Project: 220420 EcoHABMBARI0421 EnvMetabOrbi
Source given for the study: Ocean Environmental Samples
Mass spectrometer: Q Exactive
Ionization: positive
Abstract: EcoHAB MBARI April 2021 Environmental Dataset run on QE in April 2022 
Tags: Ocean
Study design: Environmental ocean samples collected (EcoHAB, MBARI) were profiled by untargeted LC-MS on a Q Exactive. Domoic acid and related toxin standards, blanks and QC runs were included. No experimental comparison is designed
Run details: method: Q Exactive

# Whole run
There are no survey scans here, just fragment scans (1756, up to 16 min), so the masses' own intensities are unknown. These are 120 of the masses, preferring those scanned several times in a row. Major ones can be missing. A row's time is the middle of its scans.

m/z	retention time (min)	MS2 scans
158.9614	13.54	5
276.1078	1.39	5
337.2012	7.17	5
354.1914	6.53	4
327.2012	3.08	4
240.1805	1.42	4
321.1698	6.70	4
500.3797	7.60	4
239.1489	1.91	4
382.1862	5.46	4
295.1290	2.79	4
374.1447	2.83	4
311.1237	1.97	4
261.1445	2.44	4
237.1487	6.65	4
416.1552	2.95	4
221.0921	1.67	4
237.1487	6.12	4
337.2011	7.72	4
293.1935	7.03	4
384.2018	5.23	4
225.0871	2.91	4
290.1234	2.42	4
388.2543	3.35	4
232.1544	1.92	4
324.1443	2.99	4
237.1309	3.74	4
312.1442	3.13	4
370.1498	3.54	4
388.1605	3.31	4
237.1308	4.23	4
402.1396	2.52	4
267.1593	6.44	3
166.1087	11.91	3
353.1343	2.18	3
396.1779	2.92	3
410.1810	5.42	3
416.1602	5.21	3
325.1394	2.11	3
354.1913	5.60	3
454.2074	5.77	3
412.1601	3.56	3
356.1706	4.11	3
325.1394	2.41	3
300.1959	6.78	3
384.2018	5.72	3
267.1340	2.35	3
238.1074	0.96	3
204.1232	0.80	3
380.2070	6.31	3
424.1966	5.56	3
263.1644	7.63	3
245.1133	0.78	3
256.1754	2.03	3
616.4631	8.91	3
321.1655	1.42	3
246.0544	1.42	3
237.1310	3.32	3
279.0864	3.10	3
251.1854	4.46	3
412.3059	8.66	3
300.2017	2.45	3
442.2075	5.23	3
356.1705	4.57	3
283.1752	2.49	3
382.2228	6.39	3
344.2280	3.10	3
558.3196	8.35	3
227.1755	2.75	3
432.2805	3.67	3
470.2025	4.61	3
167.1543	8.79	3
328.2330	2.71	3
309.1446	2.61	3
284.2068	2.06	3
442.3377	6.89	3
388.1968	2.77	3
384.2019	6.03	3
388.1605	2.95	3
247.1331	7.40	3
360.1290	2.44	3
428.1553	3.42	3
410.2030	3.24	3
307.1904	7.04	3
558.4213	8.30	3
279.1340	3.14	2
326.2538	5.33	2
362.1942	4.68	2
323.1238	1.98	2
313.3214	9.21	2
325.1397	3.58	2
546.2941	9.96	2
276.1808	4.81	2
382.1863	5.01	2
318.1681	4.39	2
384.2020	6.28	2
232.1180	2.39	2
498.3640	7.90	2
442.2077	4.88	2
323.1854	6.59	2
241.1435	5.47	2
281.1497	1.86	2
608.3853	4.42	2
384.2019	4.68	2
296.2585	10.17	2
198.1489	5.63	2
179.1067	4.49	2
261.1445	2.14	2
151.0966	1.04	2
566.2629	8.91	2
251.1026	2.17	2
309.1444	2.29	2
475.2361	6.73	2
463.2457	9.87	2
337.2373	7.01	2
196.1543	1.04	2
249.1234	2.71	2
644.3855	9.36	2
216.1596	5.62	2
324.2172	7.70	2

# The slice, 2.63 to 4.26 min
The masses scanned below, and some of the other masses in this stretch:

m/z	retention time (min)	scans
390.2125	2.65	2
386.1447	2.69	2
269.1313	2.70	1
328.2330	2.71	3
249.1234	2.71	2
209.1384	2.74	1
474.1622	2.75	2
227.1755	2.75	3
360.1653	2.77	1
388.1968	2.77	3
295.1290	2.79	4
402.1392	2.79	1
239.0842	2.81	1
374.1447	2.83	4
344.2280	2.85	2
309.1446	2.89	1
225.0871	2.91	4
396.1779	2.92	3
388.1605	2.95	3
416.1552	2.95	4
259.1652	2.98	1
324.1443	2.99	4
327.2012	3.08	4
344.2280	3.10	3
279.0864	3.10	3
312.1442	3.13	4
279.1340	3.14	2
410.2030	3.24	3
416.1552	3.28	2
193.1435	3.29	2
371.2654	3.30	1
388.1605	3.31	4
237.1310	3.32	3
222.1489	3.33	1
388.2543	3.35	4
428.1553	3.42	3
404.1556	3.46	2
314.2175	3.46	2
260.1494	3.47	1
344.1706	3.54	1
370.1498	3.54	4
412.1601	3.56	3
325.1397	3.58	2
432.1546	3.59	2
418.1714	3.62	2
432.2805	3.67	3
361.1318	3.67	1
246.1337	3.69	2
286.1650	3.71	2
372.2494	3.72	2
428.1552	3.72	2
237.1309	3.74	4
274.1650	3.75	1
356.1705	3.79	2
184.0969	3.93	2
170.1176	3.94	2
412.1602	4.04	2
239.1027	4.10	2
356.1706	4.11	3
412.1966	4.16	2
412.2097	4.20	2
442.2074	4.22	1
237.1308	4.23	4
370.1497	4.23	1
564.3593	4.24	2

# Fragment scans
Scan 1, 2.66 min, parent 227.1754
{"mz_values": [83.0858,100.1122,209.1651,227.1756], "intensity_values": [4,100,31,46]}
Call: Composition C12H23N2O2+; not identified further.

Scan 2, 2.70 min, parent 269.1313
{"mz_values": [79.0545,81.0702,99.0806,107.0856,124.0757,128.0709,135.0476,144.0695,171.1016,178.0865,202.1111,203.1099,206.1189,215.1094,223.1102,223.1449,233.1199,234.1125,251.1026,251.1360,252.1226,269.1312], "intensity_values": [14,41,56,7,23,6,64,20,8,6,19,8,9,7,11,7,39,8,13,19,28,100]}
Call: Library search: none. No confident formula. By mass alone: 124.0757 C7H10NO+, 107.0856 C8H11+, 99.0806 C6H11O+, 81.0702 C6H9+, 79.0545 C6H7+.

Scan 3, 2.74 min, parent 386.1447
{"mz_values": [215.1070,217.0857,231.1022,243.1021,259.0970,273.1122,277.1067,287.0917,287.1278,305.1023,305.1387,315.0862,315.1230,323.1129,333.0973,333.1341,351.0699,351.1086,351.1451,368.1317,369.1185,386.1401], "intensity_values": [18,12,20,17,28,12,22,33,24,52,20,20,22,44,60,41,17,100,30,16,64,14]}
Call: Composition C17H24NO9+; not identified further.

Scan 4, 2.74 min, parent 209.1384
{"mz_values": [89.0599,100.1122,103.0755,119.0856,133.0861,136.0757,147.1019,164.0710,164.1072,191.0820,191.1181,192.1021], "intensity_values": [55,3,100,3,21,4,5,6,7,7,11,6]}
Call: Ion C9H21O5+, likely [M+H]+ of C9H20O5; structure open.
Structure candidates for C9H20O5 [M+H]+, most likely first:
COCCOCCOCCOCCO (44%)
none of these (56%)

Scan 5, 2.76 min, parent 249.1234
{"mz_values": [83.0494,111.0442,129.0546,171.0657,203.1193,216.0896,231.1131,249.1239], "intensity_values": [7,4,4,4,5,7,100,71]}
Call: Composition C13H17N2O3+; not identified further.

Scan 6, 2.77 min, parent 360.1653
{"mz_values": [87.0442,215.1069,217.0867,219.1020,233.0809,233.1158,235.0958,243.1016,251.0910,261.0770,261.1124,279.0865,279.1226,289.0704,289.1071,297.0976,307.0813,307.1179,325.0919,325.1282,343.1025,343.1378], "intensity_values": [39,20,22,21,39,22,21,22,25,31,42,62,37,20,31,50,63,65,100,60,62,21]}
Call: Ion C16H26NO8+, likely [M+NH4]+ of C16H22O8; structure open.

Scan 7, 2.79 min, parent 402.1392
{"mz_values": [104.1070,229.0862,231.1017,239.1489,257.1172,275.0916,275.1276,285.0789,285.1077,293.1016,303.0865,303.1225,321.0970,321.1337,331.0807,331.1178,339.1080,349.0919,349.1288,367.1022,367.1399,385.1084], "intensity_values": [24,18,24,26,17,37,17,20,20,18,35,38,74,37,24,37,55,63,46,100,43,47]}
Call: Composition C17H24NO10+; not identified further.

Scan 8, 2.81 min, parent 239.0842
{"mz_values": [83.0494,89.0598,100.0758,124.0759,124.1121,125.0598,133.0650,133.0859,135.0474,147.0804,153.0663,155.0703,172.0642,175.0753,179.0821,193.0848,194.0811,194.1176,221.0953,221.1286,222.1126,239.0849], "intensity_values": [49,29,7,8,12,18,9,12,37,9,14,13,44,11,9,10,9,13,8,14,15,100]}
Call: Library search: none. No confident formula. By mass alone: 153.0663 C7H9N2O2+, 125.0598 C7H9O2+, 124.1121 C8H14N+, 124.0759 C7H10NO+, 83.0494 C5H7O+.

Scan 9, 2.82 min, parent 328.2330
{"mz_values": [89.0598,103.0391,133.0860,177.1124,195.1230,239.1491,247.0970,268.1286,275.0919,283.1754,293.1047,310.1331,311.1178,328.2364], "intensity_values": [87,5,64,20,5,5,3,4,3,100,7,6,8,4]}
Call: Ion C14H34NO7+, likely [M+NH4]+ of C14H30O7; structure open.

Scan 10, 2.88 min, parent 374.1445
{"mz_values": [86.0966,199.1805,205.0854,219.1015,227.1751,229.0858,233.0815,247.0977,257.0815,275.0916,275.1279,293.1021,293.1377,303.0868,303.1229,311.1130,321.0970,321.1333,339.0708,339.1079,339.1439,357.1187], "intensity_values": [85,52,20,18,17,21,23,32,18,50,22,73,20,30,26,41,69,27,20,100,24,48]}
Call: Composition C16H24NO9+; not identified further.

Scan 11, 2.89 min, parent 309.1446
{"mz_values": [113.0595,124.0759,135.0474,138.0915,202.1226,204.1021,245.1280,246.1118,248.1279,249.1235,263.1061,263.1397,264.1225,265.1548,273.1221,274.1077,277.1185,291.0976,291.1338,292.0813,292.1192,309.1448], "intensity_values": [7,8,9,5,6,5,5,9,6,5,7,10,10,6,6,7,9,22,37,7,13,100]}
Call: Composition C15H21N2O5+; not identified further.

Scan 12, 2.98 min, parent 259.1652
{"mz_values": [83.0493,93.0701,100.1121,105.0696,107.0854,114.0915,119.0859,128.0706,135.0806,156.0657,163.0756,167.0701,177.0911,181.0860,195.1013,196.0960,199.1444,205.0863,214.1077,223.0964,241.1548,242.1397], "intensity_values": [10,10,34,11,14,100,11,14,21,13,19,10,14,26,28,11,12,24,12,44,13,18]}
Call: Ion C12H23N2O4+, likely [M+H]+ of C12H22N2O4; structure open.

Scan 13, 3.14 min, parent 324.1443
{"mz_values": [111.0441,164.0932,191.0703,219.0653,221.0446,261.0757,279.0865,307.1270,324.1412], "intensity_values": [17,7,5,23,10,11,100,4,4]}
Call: Ion formula probably C16H22NO6+.

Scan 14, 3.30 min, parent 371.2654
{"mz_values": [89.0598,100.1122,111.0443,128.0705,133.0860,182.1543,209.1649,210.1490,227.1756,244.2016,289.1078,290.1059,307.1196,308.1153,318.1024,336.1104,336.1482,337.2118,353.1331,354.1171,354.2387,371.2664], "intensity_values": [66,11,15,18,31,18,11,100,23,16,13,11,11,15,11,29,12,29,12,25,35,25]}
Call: Ion C18H35N4O4+, likely [M+H]+ of C18H34N4O4; structure open.
Structure candidates for C18H34N4O4 [M+H]+, most likely first:
N'-[6-[(6-amino-6-oxohexanoyl)amino]hexyl]hexanediamide, NC(=O)CCCCC(=O)NCCCCCCNC(=O)CCCCC(N)=O (49%)
none of these (51%)

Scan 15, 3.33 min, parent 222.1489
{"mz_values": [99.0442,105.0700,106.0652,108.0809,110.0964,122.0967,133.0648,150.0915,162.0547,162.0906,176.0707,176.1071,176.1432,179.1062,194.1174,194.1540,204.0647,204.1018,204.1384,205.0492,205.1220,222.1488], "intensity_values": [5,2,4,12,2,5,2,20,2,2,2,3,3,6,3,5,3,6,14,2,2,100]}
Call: Composition C13H20NO2+; not identified further.

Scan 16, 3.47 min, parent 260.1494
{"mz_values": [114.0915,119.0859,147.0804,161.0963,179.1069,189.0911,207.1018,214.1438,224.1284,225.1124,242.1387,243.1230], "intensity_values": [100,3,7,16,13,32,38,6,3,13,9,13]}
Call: Composition C12H22NO5+; not identified further.

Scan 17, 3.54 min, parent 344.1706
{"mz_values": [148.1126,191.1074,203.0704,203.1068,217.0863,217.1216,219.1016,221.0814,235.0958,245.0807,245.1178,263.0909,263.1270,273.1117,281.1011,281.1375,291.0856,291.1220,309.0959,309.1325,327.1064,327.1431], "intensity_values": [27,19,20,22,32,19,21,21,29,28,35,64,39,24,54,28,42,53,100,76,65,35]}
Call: Composition C16H26NO7+; not identified further.

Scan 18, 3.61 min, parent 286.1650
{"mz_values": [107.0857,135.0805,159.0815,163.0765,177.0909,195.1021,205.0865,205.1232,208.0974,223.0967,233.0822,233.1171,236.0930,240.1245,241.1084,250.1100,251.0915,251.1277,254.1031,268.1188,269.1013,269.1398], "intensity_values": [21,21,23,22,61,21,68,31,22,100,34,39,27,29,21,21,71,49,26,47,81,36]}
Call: Composition C14H24NO5+; not identified further.

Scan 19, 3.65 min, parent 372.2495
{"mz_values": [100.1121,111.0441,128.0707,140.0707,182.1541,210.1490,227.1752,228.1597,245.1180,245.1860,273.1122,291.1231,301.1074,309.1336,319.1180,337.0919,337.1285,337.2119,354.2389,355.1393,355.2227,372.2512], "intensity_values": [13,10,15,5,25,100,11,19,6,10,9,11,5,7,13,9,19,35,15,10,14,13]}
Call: Ion C18H34N3O5+, likely [M+H]+ of C18H33N3O5; structure open.

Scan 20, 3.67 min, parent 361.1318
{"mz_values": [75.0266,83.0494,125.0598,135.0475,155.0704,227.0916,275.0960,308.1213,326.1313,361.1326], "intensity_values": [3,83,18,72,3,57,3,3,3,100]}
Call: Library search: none. Candidate ion formulas, none certain: C16H25O7S+, score 0.30. By mass alone: 125.0598 C7H9O2+, 83.0494 C5H7O+.

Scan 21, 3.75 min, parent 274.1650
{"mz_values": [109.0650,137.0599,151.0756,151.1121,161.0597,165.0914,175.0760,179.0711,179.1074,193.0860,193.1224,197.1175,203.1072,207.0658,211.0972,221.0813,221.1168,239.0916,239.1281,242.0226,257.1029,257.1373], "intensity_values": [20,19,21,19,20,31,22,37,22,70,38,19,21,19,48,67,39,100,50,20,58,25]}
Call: Ion C13H24NO5+, likely [M+NH4]+ of C13H20O5; structure open. This scan alone may not settle the call.

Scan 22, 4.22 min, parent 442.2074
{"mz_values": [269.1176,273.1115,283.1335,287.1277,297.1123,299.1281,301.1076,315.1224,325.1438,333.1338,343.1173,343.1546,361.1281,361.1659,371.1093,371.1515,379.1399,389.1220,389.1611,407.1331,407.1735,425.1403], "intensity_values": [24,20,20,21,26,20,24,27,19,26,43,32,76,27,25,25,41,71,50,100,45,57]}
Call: Ion C21H32NO9+, likely [M+NH4]+ of C21H28O9; structure open.

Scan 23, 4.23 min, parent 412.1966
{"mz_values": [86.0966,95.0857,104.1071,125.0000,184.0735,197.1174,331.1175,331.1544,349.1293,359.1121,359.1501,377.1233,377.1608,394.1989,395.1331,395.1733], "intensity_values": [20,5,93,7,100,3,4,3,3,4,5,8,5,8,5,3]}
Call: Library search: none. Candidate ion formulas, none certain: C20H30NO8+, score 0.78. By mass alone: 104.1071 C5H14NO+, 86.0966 C5H12N+. Commonly read as 104.1071 (choline), though other structures fit.

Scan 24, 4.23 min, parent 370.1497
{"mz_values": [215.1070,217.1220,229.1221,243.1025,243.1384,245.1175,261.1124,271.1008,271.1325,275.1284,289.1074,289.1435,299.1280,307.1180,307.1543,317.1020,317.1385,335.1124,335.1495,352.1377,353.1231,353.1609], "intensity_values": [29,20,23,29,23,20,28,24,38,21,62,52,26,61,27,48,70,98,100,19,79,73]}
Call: Ion C17H24NO8+, likely [M+NH4]+ of C17H20O8; structure open.

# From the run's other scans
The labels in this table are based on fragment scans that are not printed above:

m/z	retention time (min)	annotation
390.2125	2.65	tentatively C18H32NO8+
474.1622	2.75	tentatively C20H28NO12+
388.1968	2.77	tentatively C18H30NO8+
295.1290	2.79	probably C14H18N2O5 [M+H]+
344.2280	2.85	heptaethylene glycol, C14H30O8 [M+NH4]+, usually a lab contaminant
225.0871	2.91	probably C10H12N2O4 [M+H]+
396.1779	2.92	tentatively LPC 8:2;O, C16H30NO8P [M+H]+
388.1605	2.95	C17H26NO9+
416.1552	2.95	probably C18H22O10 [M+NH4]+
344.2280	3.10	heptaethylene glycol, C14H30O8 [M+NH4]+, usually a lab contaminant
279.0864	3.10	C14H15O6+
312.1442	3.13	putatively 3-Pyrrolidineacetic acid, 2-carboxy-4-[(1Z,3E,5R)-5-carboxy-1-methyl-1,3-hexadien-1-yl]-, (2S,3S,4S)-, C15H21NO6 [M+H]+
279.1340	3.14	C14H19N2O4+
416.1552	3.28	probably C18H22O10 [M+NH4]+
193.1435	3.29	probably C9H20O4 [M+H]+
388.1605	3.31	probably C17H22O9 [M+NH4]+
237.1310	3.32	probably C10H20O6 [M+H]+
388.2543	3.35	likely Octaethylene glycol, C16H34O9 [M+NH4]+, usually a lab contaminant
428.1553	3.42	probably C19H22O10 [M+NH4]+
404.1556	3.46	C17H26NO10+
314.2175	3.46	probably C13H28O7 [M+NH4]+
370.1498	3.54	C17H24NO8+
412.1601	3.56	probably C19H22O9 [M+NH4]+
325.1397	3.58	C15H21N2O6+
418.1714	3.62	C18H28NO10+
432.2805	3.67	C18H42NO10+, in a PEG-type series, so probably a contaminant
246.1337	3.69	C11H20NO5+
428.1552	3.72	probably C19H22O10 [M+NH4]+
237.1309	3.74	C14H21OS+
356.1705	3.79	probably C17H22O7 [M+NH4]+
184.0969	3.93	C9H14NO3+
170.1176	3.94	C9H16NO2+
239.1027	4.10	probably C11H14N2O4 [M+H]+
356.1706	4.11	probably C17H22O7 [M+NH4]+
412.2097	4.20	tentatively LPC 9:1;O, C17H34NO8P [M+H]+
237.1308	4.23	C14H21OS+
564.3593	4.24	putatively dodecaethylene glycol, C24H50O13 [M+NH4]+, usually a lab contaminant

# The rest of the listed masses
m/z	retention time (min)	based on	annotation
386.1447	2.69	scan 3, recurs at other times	C17H24NO9+ (perhaps background, or a peak's tail)
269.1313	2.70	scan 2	unknown
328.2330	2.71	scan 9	probably C14H30O7 [M+NH4]+
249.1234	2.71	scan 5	C13H17N2O3+
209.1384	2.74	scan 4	probably C9H20O5 [M+H]+
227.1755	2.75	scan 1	C12H23N2O2+
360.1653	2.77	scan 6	probably C16H22O8 [M+NH4]+
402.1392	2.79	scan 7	C17H24NO10+
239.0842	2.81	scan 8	unknown
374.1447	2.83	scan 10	C16H24NO9+
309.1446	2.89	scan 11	C15H21N2O5+
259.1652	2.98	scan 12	probably C12H22N2O4 [M+H]+
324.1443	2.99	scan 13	tentatively C16H22NO6+
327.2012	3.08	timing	probably [M+H]+ of the molecule that gives 344.2280 (heptaethylene glycol), usually a lab contaminant
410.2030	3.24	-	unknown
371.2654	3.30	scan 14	probably C18H34N4O4 [M+H]+
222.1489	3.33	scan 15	C13H20NO2+
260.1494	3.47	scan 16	C12H22NO5+
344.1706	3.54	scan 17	C16H26NO7+
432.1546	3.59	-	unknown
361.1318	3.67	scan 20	unknown
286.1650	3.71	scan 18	C14H24NO5+
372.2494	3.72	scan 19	probably C18H33N3O5 [M+H]+
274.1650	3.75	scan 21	probably C13H20O5 [M+NH4]+
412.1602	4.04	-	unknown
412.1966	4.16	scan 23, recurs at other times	unknown (perhaps background, or a peak's tail)
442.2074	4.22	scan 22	probably C21H28O9 [M+NH4]+
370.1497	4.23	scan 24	probably C17H20O8 [M+NH4]+

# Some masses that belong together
- At 3.10 min, 2 masses probably come from one molecule, heptaethylene glycol (C14H30O8), usually a lab contaminant: 344.2280 [M+NH4]+ and 327.2012 [M+H]+.